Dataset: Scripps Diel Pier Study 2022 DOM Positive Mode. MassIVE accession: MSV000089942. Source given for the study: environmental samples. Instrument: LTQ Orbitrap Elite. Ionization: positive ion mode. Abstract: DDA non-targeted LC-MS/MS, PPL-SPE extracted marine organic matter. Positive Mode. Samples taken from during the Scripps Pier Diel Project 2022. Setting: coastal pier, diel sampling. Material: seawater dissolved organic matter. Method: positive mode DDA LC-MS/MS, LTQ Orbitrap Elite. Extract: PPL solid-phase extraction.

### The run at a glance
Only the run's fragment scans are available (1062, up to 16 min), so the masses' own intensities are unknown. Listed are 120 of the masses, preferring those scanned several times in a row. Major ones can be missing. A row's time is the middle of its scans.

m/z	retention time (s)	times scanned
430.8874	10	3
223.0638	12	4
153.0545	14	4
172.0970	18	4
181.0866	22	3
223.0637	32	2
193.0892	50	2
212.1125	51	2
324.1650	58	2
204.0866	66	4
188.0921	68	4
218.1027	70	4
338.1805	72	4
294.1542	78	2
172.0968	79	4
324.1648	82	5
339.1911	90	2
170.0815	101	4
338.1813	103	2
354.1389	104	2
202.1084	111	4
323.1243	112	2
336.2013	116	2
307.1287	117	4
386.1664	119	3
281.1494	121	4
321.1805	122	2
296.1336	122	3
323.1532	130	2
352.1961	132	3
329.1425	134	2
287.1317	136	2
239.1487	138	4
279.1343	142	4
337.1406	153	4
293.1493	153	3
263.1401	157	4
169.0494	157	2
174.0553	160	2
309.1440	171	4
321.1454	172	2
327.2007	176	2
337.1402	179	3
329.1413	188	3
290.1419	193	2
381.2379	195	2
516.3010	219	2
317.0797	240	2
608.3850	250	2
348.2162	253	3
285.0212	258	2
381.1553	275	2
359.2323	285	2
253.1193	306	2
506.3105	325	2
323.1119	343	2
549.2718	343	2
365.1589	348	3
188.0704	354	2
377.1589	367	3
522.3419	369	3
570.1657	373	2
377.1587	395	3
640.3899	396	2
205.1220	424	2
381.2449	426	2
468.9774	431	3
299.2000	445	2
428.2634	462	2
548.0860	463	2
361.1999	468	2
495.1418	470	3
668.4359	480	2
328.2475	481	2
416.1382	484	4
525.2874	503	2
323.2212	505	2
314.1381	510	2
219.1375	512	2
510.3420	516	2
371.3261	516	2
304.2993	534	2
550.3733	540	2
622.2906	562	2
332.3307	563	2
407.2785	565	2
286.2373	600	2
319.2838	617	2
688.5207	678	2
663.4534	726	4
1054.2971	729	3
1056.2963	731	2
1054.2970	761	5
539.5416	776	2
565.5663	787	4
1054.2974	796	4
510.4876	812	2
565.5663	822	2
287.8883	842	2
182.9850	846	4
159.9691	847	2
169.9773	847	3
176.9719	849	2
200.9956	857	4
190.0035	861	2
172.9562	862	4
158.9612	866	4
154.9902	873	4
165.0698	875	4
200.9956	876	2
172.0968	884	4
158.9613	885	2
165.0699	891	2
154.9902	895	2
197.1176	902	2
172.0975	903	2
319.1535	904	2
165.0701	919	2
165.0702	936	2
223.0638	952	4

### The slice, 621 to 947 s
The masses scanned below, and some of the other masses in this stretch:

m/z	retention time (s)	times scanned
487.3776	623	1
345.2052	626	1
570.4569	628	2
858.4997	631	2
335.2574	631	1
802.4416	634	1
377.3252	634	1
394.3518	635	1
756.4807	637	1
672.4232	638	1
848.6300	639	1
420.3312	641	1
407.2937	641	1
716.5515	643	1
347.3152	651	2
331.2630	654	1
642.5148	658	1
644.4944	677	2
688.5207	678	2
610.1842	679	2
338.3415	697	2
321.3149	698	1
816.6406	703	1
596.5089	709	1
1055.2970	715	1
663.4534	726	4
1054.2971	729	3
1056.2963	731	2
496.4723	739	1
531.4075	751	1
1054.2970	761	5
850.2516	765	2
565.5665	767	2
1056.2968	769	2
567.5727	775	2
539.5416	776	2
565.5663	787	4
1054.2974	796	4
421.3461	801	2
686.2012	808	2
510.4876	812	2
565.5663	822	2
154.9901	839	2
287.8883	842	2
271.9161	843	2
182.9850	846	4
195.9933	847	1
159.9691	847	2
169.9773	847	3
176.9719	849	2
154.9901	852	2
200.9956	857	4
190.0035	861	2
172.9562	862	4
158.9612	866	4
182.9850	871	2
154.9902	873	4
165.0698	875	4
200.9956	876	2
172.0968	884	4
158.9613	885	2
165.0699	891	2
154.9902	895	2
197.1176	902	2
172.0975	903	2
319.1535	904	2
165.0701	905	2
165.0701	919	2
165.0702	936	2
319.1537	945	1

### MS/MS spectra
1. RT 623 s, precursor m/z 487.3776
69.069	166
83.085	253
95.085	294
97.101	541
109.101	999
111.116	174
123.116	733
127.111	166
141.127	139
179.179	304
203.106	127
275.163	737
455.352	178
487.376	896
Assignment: Composition C31H51O4+; not identified further. Estimated probability 1.00.
Peaks: 69.069 = C5H9+; 83.085 = C6H11+; 95.085 = C7H11+; 97.101 = C7H13+; 109.101 = C8H13+; 111.116 = C8H15+; 123.116 = C9H15+; 127.111 = C8H15O+; 141.127 = C9H17O+; 179.179 = C13H23+; 203.106 = C13H15O2+; 275.163 = C17H23O3+; 487.376 = precursor

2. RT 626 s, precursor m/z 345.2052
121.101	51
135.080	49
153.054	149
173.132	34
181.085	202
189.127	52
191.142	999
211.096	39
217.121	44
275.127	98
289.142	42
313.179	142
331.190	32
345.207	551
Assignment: Composition C21H29O4+; not identified further. Estimated probability 1.00.
Peaks: 121.101 = C9H13+; 135.080 = C9H11O+; 153.054 = C8H9O3+; 181.085 = C10H13O3+; 189.127 = C13H17O+; 191.142 = C13H19O+; 217.121 = C14H17O2+; 275.127 = C16H19O4+; 289.142 = C17H21O4+; 313.179 = C20H25O3+; 345.207 = precursor

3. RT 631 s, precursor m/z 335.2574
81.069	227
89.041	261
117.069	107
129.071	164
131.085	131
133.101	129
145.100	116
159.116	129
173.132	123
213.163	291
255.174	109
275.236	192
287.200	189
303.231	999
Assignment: Composition C21H35O3+; not identified further. Estimated probability 1.00.
Peaks: 81.069 = C6H9+; 117.069 = C9H9+; 131.085 = C10H11+; 133.101 = C10H13+; 145.100 = C11H13+; 159.116 = C12H15+; 173.132 = C13H17+; 255.174 = C18H23O+; 275.236 = C19H31O+; 287.200 = C19H27O2+; 303.231 = C20H31O2+

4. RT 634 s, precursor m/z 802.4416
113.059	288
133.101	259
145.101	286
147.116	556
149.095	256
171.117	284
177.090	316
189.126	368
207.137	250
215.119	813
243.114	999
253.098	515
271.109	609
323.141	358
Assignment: By mass alone: 147.116 C11H15+, 145.101 C11H13+, 133.101 C10H13+, 113.059 C6H9O2+.

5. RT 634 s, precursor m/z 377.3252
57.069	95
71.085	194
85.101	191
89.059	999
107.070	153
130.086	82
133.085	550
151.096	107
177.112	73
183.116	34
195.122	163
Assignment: Tentatively 2-[2-[2-(2-tridecoxyethoxy)ethoxy]ethoxy]ethanol, CCCCCCCCCCCCCOCCOCCOCCOCCO or a related isomer (C21H44O5, [M+H]+). Estimated probability 0.57.
Peaks: 57.069 = C4H9+; 71.085 = C5H11+; 85.101 = C6H13+; 107.070 = C4H11O3+; 151.096 = C6H15O4+; 195.122 = C8H19O5+

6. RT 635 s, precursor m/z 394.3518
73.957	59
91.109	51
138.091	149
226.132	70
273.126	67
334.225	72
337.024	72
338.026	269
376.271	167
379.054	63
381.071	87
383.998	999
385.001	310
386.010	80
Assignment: Tentative composition C21H48NO5+. Another ion of the same compound would help confirm this.

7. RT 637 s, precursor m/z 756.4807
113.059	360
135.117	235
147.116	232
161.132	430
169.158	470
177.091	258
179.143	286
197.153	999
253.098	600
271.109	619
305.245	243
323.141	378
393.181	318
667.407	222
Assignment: By mass alone: 169.158 C11H21O+, 161.132 C12H17+, 135.117 C10H15+, 113.059 C6H9O2+.

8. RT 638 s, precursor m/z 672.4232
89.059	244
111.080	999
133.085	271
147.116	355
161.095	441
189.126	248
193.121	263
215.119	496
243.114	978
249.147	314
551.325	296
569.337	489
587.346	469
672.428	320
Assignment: Formula candidates: C35H63NO9P+, score 0.64. If C35H63NO9P+: fragment formulas: 587.346 C34H52O6P+, 569.337 C34H50O5P+, 249.147 C15H21O3+, 243.114 C12H20O3P+, 193.121 C12H17O2+, 189.126 C13H17O+, 161.095 C11H13O+, 147.116 C11H15+, 111.080 C7H11O+.

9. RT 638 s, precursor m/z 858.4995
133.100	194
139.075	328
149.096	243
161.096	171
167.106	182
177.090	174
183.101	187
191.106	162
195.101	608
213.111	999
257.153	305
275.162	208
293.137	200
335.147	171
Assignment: Composition C47H72NO13+; not identified further. Estimated probability 0.97.
Peaks: 133.100 = C10H13+; 139.075 = C8H11O2+; 149.096 = C10H13O+; 161.096 = C11H13O+; 167.106 = C10H15O2+; 177.090 = C11H13O2+; 183.101 = C10H15O3+; 191.106 = C12H15O2+; 195.101 = C11H15O3+; 213.111 = C11H17O4+; 257.153 = C17H21O2+; 275.162 = C17H23O3+; 293.137 = C16H21O5+; 335.147 = C18H23O6+

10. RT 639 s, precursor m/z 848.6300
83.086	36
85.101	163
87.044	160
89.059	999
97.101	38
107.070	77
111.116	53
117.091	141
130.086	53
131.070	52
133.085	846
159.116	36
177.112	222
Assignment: Likely formula C42H86O15 ([M+NH4]+, ion C42H90NO15+). Estimated probability 0.77.
Peaks: 85.101 = C6H13+; 87.044 = C4H7O2+; 89.059 = C4H9O2+; 107.070 = C4H11O3+; 111.116 = C8H15+; 117.091 = C6H13O2+; 131.070 = C6H11O3+; 133.085 = C6H13O3+; 177.112 = C8H17O4+
Ranked candidates for C42H86O15 [M+NH4]+: CCCCCCCCCCCCCCOCCOCCOCCOCCOCCOCCOCCOCCOCCOCCOCCOCCOCCOCCO, p=0.47; none of these, p=0.53

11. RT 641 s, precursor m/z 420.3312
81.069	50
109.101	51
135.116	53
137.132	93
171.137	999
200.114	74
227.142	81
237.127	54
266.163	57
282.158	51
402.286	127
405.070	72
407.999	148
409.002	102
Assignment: Composition C22H46NO6+; not identified further. This scan alone may not settle the call. Estimated probability 0.95.
Peaks: 81.069 = C6H9+; 109.101 = C8H13+; 135.116 = C10H15+; 137.132 = C10H17+; 171.137 = C10H19O2+; 227.142 = C16H19O+

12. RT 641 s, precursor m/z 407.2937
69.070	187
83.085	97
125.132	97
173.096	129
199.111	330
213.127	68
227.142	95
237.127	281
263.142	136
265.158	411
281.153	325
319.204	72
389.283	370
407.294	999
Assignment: Composition C28H39O2+; not identified further. Estimated probability 0.97.
Peaks: 69.070 = C5H9+; 83.085 = C6H11+; 125.132 = C9H17+; 173.096 = C12H13O+; 199.111 = C14H15O+; 213.127 = C15H17O+; 227.142 = C16H19O+; 237.127 = C17H17O+; 263.142 = C19H19O+; 265.158 = C19H21O+; 281.153 = C19H21O2+; 319.204 = C23H27O+; 389.283 = C28H37O+; 407.294 = precursor

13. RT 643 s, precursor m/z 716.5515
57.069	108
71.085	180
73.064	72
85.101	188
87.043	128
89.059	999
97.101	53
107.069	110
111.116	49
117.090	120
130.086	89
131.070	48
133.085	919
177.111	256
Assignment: Tentatively CCCCCCCCCCCCCCOCCOCCOCCOCCOCCOCCOCCOCCOCCOCCOCCO or a related isomer (C36H74O12, [M+NH4]+). Estimated probability 0.55.
Peaks: 57.069 = C4H9+; 71.085 = C5H11+; 73.064 = C4H9O+; 85.101 = C6H13+; 87.043 = C4H7O2+; 89.059 = C4H9O2+; 97.101 = C7H13+; 107.069 = C4H11O3+; 111.116 = C8H15+; 117.090 = C6H13O2+; 131.070 = C6H11O3+; 133.085 = C6H13O3+; 177.111 = C8H17O4+

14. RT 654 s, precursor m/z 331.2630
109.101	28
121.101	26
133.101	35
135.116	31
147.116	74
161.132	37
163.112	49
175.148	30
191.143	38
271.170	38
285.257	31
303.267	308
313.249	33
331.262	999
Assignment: Composition C22H35O2+; not identified further. Estimated probability 1.00.
Peaks: 109.101 = C8H13+; 121.101 = C9H13+; 133.101 = C10H13+; 135.116 = C10H15+; 147.116 = C11H15+; 161.132 = C12H17+; 163.112 = C11H15O+; 175.148 = C13H19+; 191.143 = C13H19O+; 285.257 = C21H33+; 303.267 = C21H35O+; 331.262 = precursor

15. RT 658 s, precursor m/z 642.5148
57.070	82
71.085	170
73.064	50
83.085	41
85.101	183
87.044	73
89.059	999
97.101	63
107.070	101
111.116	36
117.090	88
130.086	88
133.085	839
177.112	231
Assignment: Composition C33H72NO10+; not identified further. Estimated probability 1.00.
Peaks: 57.070 = C4H9+; 71.085 = C5H11+; 73.064 = C4H9O+; 83.085 = C6H11+; 85.101 = C6H13+; 87.044 = C4H7O2+; 89.059 = C4H9O2+; 97.101 = C7H13+; 107.070 = C4H11O3+; 117.090 = C6H13O2+; 133.085 = C6H13O3+; 177.112 = C8H17O4+

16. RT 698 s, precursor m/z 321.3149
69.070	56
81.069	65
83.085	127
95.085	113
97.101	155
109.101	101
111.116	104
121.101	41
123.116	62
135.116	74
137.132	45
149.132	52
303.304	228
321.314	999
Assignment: Composition C22H41O+; not identified further. Estimated probability 1.00.
Peaks: 69.070 = C5H9+; 81.069 = C6H9+; 83.085 = C6H11+; 95.085 = C7H11+; 97.101 = C7H13+; 109.101 = C8H13+; 111.116 = C8H15+; 121.101 = C9H13+; 123.116 = C9H15+; 135.116 = C10H15+; 137.132 = C10H17+; 149.132 = C11H17+; 303.304 = C22H39+; 321.314 = precursor

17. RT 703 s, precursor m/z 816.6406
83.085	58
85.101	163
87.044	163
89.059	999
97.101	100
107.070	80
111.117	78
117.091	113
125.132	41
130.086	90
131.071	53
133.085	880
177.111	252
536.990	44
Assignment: Likely formula C42H86O13 ([M+NH4]+, ion C42H90NO13+). Estimated probability 0.95. Class: Organooxygen compounds.
Peaks: 83.085 = C6H11+; 85.101 = C6H13+; 87.044 = C4H7O2+; 89.059 = C4H9O2+; 97.101 = C7H13+; 107.070 = C4H11O3+; 111.117 = C8H15+; 117.091 = C6H13O2+; 125.132 = C9H17+; 131.071 = C6H11O3+; 133.085 = C6H13O3+; 177.111 = C8H17O4+
Ranked candidates for C42H86O13 [M+NH4]+: CCCCCCCCCCCCCCCCCCOCCOCCOCCOCCOCCOCCOCCOCCOCCOCCOCCOCCO, p=0.48; CCCCCCCCC(CCCCCCCC)COCCOCCOCCOCCOCCOCCOCCOCCOCCOCCOCCOCCO, p=0.03; none of these, p=0.49

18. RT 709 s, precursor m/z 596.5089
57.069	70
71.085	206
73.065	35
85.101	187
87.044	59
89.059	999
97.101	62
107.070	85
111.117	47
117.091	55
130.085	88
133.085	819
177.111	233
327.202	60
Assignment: Likely formula C32H66O8 ([M+NH4]+, ion C32H70NO8+). Estimated probability 0.97. Class: Organooxygen compounds.
Peaks: 57.069 = C4H9+; 71.085 = C5H11+; 85.101 = C6H13+; 87.044 = C4H7O2+; 97.101 = C7H13+; 107.070 = C4H11O3+; 111.117 = C8H15+; 117.091 = C6H13O2+
Ranked candidates for C32H66O8 [M+NH4]+: CCCCCCCCCCCCCCCCCCOCCOCCOCCOCCOCCOCCOCCO, p=0.51; none of these, p=0.49

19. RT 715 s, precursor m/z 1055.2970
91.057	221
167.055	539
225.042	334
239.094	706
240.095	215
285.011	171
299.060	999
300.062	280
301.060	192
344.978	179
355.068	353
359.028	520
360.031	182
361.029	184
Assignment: Reads as siloxane background ion. Estimated probability 0.95.

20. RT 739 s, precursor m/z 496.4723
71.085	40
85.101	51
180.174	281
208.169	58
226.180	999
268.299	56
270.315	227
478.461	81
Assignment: Likely formula C31H61NO3 ([M+H]+, ion C31H62NO3+). Estimated probability 0.99. Class: Fatty Acyls.
Peaks: 71.085 = C5H11+; 85.101 = C6H13+; 180.174 = C12H22N+; 208.169 = C13H22NO+; 226.180 = C13H24NO2+; 268.299 = C18H38N+; 270.315 = C18H40N+; 478.461 = C31H60NO2+
Ranked candidates for C31H61NO3 [M+H]+: CCCCCCCCCCCCCCCCCCNC(=O)CCCCCCCCCCCC(=O)O (in silico), p=0.22; none of these, p=0.78

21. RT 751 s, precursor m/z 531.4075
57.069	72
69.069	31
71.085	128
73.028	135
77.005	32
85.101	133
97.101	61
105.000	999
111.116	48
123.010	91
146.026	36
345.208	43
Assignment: [M+H]+ of C30H58O5S; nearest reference CCCCCCCCCCCCOC(=O)CCSCCC(=O)OCCCCCCC(O)CCCCC, or a close isomer. Chain, branch and double-bond positions are not determined.
Peaks: 71.085 = C5H11+; 73.028 = C3H5O2+; 77.005 = C2H5OS+; 85.101 = C6H13+; 97.101 = C7H13+; 105.000 = C3H5O2S+; 111.116 = C8H15+; 123.010 = C3H7O3S+; 345.208 = C18H33O4S+

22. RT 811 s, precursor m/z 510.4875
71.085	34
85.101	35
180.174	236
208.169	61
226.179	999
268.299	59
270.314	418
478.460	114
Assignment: Likely formula C32H63NO3 ([M+H]+, ion C32H64NO3+). Estimated probability 0.98. Class: Fatty Acyls.
Peaks: 180.174 = C12H22N+; 208.169 = C13H22NO+; 226.179 = C13H24NO2+; 268.299 = C18H38N+; 270.314 = C18H40N+; 478.460 = C31H60NO2+

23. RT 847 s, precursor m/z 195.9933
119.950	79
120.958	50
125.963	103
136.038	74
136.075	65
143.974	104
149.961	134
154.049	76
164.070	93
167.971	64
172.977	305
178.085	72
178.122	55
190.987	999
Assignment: No confident match or formula.

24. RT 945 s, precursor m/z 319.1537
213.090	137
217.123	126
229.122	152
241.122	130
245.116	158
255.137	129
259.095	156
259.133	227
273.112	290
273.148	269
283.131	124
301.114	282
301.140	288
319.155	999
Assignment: Precursor loses CH2O2 to 273.148, C2H6O to 273.112, C2H4O2 to 259.133, CH2O2 + H2O to 255.137.

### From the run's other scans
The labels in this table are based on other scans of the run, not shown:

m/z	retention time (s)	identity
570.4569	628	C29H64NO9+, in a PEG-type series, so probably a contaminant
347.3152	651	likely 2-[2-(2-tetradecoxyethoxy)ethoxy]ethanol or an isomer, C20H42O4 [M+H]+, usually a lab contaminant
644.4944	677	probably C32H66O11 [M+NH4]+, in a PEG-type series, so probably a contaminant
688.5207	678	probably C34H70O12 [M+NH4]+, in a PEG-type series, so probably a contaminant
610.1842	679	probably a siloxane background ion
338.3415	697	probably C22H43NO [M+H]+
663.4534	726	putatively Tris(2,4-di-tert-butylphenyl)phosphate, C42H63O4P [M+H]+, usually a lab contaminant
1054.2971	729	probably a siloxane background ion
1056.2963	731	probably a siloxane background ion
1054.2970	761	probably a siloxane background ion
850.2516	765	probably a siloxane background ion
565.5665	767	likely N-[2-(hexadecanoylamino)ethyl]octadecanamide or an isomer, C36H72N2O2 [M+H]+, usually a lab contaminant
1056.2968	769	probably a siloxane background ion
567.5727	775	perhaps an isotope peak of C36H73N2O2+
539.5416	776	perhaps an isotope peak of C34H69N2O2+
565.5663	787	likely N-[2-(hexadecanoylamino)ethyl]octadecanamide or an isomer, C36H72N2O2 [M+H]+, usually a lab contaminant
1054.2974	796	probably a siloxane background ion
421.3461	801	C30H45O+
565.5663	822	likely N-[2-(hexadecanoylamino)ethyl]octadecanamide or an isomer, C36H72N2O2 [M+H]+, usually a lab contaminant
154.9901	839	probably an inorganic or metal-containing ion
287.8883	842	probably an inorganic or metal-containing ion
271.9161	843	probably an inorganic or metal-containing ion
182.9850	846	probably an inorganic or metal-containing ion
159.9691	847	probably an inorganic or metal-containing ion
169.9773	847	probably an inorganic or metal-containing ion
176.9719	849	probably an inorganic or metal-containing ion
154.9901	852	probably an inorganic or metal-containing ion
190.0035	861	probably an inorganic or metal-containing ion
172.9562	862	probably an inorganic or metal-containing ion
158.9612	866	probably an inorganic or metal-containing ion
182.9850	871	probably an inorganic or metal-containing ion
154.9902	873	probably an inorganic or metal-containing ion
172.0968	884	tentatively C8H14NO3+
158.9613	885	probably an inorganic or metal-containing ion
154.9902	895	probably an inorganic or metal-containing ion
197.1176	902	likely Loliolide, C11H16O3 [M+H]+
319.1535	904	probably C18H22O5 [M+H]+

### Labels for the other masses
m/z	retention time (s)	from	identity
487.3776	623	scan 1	C31H51O4+
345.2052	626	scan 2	C21H29O4+
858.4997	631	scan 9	C47H72NO13+
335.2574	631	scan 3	C21H35O3+
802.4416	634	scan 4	unlabelled
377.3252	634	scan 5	tentatively 2-[2-[2-(2-tridecoxyethoxy)ethoxy]ethoxy]ethanol or an isomer, C21H44O5 [M+H]+, usually a lab contaminant
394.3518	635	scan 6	tentatively C21H48NO5+, in a PEG-type series, so probably a contaminant
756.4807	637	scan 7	unlabelled
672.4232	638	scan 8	unlabelled
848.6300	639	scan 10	probably C42H86O15 [M+NH4]+
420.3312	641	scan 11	probably C22H46NO6+
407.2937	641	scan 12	C28H39O2+
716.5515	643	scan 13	tentatively CCCCCCCCCCCCCCOCCOCCOCCOCCOCCOCCOCCOCCOCCOCCOCCO or an isomer, C36H74O12 [M+NH4]+, usually a lab contaminant
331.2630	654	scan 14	C22H35O2+
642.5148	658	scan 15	C33H72NO10+
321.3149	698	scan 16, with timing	probably [M+H-NH3]+ of the molecule that gives 338.3415 (C22H43NO)
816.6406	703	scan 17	probably C42H86O13 [M+NH4]+
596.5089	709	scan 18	probably C32H66O8 [M+NH4]+
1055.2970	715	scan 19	probably a siloxane background ion
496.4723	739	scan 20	probably C31H61NO3 [M+H]+
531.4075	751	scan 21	tentatively CCCCCCCCCCCCOC(=O)CCSCCC(=O)OCCCCCCC(O)CCCCC or an isomer, C30H58O5S [M+H]+, usually a lab contaminant
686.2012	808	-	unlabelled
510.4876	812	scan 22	probably C32H63NO3 [M+H]+
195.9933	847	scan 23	unlabelled
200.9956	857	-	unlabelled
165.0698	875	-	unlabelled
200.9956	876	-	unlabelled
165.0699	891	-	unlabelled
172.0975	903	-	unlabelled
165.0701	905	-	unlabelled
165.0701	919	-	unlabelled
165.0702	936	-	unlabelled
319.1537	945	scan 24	unlabelled

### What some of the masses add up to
- At 697 s, 2 masses probably come from one molecule, C22H43NO: 338.3415 [M+H]+ and 321.3149 [M+H-NH3]+.